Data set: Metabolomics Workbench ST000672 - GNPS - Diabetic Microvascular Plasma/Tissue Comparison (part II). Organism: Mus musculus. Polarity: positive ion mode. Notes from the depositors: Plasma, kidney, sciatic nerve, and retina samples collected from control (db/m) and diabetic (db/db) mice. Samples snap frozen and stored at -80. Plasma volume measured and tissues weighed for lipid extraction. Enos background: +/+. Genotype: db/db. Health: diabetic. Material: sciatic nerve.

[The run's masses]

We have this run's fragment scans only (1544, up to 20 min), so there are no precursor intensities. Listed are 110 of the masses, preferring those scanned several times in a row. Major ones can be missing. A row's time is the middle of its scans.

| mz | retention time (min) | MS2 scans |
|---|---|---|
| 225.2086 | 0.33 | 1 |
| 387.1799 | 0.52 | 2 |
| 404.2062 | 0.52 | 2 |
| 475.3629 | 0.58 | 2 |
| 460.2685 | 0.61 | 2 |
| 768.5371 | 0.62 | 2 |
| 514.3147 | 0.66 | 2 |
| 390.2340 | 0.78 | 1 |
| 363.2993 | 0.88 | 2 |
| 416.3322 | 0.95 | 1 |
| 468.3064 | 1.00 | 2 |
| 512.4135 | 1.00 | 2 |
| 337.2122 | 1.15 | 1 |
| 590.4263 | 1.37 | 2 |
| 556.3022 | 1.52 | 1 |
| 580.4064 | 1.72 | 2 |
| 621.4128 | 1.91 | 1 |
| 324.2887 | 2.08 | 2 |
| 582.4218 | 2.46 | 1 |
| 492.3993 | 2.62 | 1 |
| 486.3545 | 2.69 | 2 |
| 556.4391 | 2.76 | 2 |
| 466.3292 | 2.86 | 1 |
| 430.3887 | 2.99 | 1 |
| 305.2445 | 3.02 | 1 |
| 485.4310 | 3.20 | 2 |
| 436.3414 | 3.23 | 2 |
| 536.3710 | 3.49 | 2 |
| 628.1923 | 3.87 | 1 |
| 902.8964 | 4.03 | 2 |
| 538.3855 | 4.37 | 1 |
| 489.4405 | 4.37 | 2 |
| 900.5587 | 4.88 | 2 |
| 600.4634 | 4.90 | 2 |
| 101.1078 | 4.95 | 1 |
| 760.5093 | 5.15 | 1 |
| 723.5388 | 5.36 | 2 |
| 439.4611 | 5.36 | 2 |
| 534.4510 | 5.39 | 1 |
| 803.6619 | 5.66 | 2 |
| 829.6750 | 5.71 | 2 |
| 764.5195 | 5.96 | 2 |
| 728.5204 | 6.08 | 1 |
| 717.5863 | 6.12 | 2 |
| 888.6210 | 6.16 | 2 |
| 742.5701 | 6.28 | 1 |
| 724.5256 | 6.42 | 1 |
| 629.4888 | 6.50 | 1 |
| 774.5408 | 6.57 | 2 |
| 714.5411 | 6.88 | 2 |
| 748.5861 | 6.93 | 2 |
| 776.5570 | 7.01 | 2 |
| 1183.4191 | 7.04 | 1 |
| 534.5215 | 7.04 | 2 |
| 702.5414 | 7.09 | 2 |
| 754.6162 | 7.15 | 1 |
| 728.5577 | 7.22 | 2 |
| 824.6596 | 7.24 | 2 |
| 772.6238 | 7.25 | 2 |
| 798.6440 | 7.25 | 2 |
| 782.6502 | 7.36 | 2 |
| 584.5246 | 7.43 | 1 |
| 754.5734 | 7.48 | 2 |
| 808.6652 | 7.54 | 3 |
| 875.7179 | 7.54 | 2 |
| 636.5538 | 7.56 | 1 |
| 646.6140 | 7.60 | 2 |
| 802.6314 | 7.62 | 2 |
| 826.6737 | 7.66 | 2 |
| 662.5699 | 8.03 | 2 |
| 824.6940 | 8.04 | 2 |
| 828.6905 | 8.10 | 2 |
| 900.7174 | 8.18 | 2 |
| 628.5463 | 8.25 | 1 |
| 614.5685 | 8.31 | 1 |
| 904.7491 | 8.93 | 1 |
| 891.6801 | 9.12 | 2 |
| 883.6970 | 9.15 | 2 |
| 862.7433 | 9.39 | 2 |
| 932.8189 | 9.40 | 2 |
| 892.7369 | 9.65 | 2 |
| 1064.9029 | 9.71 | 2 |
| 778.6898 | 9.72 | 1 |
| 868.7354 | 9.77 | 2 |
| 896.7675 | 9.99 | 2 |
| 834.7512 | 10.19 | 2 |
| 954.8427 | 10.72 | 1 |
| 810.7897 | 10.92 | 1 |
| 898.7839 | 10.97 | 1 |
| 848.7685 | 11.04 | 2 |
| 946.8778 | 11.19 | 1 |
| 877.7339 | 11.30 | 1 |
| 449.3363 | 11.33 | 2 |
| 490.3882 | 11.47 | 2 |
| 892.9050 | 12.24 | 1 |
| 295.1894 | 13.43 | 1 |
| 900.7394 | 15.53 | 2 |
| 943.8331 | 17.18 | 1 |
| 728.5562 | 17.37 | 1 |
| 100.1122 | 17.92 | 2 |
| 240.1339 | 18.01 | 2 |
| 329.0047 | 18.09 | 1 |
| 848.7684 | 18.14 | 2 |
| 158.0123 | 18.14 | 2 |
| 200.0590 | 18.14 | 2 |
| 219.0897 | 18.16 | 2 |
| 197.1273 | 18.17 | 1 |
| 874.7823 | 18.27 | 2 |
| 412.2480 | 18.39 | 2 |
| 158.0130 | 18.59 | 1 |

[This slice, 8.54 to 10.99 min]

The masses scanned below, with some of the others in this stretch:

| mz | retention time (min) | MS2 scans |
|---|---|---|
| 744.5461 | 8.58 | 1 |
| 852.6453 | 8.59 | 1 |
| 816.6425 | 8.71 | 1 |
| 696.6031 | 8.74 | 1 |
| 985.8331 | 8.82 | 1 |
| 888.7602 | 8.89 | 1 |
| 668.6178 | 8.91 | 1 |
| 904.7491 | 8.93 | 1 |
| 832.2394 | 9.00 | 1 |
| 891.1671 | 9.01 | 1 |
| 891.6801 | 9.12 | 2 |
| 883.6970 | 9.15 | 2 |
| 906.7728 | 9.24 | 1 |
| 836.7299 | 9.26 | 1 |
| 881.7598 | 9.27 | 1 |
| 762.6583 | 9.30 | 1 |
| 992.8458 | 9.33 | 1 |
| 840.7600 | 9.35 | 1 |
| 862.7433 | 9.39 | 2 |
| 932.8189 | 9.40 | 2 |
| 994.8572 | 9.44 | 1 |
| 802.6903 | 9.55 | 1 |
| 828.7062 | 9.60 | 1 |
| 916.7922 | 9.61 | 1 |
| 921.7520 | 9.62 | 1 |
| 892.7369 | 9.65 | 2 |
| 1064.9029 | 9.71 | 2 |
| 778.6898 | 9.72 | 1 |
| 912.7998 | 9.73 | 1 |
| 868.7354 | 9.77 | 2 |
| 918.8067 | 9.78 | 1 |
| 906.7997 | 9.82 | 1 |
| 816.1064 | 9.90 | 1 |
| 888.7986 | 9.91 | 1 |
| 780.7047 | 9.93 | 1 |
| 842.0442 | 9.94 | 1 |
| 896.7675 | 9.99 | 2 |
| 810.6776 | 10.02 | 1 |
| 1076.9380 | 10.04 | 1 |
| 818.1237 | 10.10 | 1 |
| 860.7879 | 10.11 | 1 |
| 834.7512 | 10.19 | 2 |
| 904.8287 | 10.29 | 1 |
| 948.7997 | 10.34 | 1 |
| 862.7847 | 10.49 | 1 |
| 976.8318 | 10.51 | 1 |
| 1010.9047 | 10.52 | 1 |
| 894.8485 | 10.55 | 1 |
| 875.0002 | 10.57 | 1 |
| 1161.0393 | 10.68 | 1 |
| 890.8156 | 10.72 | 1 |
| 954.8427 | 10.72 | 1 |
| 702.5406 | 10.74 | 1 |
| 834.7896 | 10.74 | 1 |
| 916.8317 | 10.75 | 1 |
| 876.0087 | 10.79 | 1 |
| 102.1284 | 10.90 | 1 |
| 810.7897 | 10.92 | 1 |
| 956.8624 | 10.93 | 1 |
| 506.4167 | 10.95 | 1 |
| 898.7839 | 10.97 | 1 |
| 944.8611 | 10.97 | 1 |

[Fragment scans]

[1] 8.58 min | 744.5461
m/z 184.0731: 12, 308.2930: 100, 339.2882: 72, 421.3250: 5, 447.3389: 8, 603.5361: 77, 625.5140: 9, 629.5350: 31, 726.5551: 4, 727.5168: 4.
Probably PE 36:2, C41H78NO8P, as [M+H]+. (p = 0.73).
Peaks: 184.0731 = C5H15NO4P+ | 308.2930 = C20H38NO+ | 339.2882 = C21H39O3+ | 603.5361 = C39H71O4+ | 625.5140 = C34H74O7P+

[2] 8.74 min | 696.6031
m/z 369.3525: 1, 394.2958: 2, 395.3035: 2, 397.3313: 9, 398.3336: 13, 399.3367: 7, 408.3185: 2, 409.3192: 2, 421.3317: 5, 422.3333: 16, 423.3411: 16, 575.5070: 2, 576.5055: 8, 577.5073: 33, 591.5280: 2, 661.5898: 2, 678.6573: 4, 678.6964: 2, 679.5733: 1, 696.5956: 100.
Tentative composition C42H80NO6+. The selected precursor is its M+2 isotope peak.

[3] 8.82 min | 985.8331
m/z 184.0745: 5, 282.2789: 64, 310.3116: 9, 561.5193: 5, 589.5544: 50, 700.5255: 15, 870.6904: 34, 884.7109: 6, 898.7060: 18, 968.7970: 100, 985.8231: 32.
Likely formula C57H110NO8P ([M+NH4]+, ion C57H114N2O8P+). (p = 0.75).
Peaks: 282.2789 = C18H36NO+ | 310.3116 = C20H40NO+ | 700.5255 = C39H75NO7P+ | 870.6904 = C50H97NO8P+ | 884.7109 = C51H99NO8P+ | 985.8231 = C57H114N2O8P+ precursor

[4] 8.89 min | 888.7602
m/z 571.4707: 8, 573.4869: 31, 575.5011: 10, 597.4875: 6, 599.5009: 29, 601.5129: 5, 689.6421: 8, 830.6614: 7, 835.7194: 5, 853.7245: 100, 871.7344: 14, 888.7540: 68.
Losses from the precursor: NH3 to 871.7344, H2O + NH3 to 853.7245.

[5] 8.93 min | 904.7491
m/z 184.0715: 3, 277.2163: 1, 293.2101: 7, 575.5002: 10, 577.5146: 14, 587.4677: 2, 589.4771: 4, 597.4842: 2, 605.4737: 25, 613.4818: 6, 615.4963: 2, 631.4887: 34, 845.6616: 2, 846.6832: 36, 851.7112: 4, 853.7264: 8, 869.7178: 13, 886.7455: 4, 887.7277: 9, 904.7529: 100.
Losses from the precursor: NH3 to 887.7277, H2O + NH3 to 869.7178.

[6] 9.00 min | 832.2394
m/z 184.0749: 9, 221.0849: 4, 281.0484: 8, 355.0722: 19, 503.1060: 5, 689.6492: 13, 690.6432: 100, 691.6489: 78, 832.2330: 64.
Reads as siloxane background ion. This scan alone may not settle the call. (p = 0.93)

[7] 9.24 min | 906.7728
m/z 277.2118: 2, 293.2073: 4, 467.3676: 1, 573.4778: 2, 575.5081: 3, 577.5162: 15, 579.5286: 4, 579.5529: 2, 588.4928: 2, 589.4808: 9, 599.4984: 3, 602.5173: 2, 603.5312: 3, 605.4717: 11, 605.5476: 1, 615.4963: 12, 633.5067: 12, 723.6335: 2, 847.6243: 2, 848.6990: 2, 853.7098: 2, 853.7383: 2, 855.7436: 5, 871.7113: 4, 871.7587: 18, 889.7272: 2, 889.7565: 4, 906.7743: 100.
Tentative composition C55H104NO8+. (p = 0.52).
Peaks: 467.3676 = C35H47+ | 573.4778 = C36H63NO4+• | 577.5162 = C37H69O4+ | 589.4808 = C37H65O5+ | 602.5173 = C38H68NO4+ | 603.5312 = C39H71O4+ | 605.5476 = C39H73O4+ | 633.5067 = C39H69O6+ | 848.6990 = C51H94NO8+ (loss of C4H10) | 871.7587 = C55H101NO6+• | 906.7743 = C55H104NO8+ precursor

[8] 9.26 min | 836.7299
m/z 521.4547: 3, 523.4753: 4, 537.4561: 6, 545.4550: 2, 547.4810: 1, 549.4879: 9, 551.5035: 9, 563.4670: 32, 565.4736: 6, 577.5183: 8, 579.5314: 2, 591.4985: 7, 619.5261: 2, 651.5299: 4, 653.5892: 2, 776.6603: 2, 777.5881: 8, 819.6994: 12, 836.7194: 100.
Likely formula C51H94O7 ([M+NH4]+, ion C51H98NO7+). (p = 0.94). Likely class: Glycerolipids.
Peaks: 521.4547 = C33H61O4+ | 523.4753 = C33H63O4+ | 549.4879 = C35H65O4+ | 551.5035 = C35H67O4+ | 563.4670 = C35H63O5+ | 577.5183 = C37H69O4+ | 579.5314 = C37H71O4+ | 591.4985 = C37H67O5+ | 619.5261 = C39H71O5+

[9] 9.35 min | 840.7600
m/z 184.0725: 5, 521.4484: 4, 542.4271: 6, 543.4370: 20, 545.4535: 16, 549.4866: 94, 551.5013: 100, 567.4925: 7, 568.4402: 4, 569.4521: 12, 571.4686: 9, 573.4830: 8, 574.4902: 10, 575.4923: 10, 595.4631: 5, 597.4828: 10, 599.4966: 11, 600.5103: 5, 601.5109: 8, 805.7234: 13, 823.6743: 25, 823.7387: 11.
Losses from the precursor: NH3 to 823.7387, H2O + NH3 to 805.7234.

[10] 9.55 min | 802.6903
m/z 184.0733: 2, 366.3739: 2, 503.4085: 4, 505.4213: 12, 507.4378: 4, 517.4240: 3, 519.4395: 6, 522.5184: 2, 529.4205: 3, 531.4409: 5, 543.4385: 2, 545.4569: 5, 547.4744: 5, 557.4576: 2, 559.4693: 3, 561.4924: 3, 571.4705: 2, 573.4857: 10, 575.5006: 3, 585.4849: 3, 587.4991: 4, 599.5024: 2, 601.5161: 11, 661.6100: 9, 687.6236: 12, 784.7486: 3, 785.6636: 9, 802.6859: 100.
Composition C50H92NO6+; not identified further. (p = 0.97). Likely class: Glycerolipids.
Peaks: 366.3739 = C24H48NO+ | 503.4085 = C32H55O4+ | 507.4378 = C32H59O4+ | 517.4240 = C33H57O4+ | 519.4395 = C33H59O4+ | 522.5184 = C38H66+• | 531.4409 = C34H59O4+ | 543.4385 = C35H59O4+ | 545.4569 = C35H61O4+ | 547.4744 = C35H63O4+ | 557.4576 = C36H61O4+ | 559.4693 = C36H63O4+ | 571.4705 = C37H63O4+ | 573.4857 = C37H65O4+ | 575.5006 = C37H67O4+ | 585.4849 = C38H65O4+ | 599.5024 = C39H67O4+ | 601.5161 = C39H69O4+ | 661.6100 = C43H81O4+ | 785.6636 = C50H89O6+ (loss of NH3) | 802.6859 = C50H92NO6+ precursor

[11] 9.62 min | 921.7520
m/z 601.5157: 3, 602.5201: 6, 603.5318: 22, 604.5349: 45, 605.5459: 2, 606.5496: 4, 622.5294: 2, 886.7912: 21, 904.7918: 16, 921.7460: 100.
Composition C57H102NaO7+; not identified further. This ion alone may not settle the call.

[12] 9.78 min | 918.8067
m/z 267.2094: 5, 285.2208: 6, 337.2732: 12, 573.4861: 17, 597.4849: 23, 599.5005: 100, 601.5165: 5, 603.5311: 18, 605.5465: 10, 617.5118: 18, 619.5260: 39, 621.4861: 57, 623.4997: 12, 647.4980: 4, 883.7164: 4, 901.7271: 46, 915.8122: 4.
Tentative composition C57H108NO7+.

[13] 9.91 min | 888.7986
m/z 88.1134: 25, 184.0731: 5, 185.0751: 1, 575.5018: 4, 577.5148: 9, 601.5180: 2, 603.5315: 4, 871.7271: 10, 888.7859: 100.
Tentative composition C56H106NO6+. This scan alone may not settle the call.

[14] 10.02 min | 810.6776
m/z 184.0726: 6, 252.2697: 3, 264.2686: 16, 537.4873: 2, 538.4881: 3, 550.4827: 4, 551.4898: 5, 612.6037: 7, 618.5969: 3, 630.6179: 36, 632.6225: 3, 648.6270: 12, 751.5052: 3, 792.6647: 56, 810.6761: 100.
Composition C48H92NO8+; not identified further. (p = 1.00).
Peaks: 252.2697 = C17H34N+ | 264.2686 = C18H34N+ | 537.4873 = C34H65O4+ | 550.4827 = C34H64NO4+ | 630.6179 = C42H80NO2+ | 648.6270 = C42H82NO3+ | 810.6761 = C48H92NO8+ precursor

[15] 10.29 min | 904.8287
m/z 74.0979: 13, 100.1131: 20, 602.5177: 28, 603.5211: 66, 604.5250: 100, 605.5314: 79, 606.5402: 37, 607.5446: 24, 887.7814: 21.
Tentative composition C57H110NO6+. This scan alone may not settle the call.

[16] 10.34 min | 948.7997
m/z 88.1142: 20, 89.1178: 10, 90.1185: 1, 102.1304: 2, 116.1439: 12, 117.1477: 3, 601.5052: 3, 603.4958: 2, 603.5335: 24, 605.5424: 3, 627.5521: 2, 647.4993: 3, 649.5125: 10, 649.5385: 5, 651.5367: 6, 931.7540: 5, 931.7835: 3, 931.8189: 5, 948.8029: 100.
Composition C61H106NO6+; not identified further. This scan alone may not settle the call.

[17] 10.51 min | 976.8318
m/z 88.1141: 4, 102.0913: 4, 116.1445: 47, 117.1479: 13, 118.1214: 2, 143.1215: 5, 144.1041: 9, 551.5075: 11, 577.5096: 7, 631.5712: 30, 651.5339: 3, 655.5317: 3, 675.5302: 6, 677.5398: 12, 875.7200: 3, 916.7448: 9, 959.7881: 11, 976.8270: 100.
Tentative composition C63H110NO6+.

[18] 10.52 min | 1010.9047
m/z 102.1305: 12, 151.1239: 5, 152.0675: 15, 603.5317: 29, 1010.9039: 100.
Likely formula C65H116O6 ([M+NH4]+, ion C65H120NO6+). (p = 0.77).
Peaks: 603.5317 = C39H71O4+ | 1010.9039 = C65H120NO6+ precursor

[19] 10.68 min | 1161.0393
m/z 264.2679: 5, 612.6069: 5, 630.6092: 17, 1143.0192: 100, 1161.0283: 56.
Likely formula C72H137NO9 ([M+H]+, ion C72H138NO9+). (p = 0.76).
Peaks: 264.2679 = C18H34N+ | 1143.0192 = C72H136NO8+ (loss of H2O) | 1161.0283 = C72H138NO9+ precursor

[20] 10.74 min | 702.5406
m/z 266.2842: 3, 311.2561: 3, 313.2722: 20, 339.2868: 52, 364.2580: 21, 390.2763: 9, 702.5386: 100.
Tentative composition C39H77NO7P+. The call may need more than this one scan.

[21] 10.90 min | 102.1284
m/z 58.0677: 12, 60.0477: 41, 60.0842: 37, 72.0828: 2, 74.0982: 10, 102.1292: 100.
Tentative composition C6H16N+.

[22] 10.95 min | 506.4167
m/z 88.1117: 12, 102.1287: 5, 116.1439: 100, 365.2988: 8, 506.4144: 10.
By mass alone: 116.1439 C7H18N+, 102.1287 C6H16N+, 88.1117 C5H14N+.

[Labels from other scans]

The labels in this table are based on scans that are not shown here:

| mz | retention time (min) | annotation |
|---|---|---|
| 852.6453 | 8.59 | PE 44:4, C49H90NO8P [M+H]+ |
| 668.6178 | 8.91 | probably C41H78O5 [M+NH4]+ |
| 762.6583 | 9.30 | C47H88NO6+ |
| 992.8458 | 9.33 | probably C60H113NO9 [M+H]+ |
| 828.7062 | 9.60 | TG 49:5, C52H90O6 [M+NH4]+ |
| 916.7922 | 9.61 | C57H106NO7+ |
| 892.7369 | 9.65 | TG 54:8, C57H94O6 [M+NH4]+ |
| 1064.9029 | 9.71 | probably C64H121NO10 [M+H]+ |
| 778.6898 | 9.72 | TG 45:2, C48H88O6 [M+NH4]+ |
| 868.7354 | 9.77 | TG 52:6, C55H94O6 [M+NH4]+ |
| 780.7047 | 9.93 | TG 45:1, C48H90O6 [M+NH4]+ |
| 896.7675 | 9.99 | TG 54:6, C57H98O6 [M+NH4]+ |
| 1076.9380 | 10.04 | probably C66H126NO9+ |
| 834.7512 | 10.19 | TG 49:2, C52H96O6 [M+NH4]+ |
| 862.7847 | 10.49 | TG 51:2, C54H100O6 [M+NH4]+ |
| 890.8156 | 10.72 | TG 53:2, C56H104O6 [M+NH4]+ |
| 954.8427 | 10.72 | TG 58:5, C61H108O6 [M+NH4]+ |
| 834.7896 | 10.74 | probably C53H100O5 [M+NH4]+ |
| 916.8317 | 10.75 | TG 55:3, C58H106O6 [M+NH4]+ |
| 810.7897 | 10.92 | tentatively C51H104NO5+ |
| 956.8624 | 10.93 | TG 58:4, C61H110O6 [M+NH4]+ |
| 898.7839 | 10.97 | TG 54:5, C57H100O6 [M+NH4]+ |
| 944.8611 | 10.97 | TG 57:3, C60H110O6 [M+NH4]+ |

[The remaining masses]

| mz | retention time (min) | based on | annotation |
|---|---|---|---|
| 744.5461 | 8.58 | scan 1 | likely PE 36:2, C41H78NO8P [M+H]+ |
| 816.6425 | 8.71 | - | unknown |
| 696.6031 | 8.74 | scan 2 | perhaps an isotope peak of C42H80NO6+ |
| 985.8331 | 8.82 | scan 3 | probably C57H110NO8P [M+NH4]+ |
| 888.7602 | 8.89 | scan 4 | unknown |
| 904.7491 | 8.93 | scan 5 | unknown |
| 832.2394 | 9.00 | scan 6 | probably a siloxane background ion |
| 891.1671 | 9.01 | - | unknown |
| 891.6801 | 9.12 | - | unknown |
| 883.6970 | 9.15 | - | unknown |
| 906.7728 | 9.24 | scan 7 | tentatively C55H104NO8+ |
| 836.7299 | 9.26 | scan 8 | probably C51H94O7 [M+NH4]+ |
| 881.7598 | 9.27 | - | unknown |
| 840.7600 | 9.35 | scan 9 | unknown |
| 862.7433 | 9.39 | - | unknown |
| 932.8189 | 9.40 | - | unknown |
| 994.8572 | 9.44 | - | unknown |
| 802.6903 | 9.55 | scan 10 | C50H92NO6+ |
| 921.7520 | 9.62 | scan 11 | probably C57H102NaO7+ |
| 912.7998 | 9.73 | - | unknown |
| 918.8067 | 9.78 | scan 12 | tentatively C57H108NO7+ |
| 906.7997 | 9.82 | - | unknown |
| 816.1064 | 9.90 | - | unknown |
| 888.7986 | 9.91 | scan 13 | tentatively C56H106NO6+ |
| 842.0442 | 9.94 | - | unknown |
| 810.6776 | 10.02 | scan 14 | C48H92NO8+ |
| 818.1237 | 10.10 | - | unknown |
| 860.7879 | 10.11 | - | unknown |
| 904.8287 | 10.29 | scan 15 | tentatively C57H110NO6+ |
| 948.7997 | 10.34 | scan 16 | probably C61H106NO6+ |
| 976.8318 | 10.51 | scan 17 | tentatively C63H110NO6+ |
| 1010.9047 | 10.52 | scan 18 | probably C65H116O6 [M+NH4]+ |
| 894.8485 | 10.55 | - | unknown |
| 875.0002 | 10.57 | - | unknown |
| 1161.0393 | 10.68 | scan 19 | probably C72H137NO9 [M+H]+ |
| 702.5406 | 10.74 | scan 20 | tentatively C39H77NO7P+ |
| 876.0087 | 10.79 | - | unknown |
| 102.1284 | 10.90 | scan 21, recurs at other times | tentatively C6H16N+ (perhaps background, or a peak's tail) |
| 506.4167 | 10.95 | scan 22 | unknown |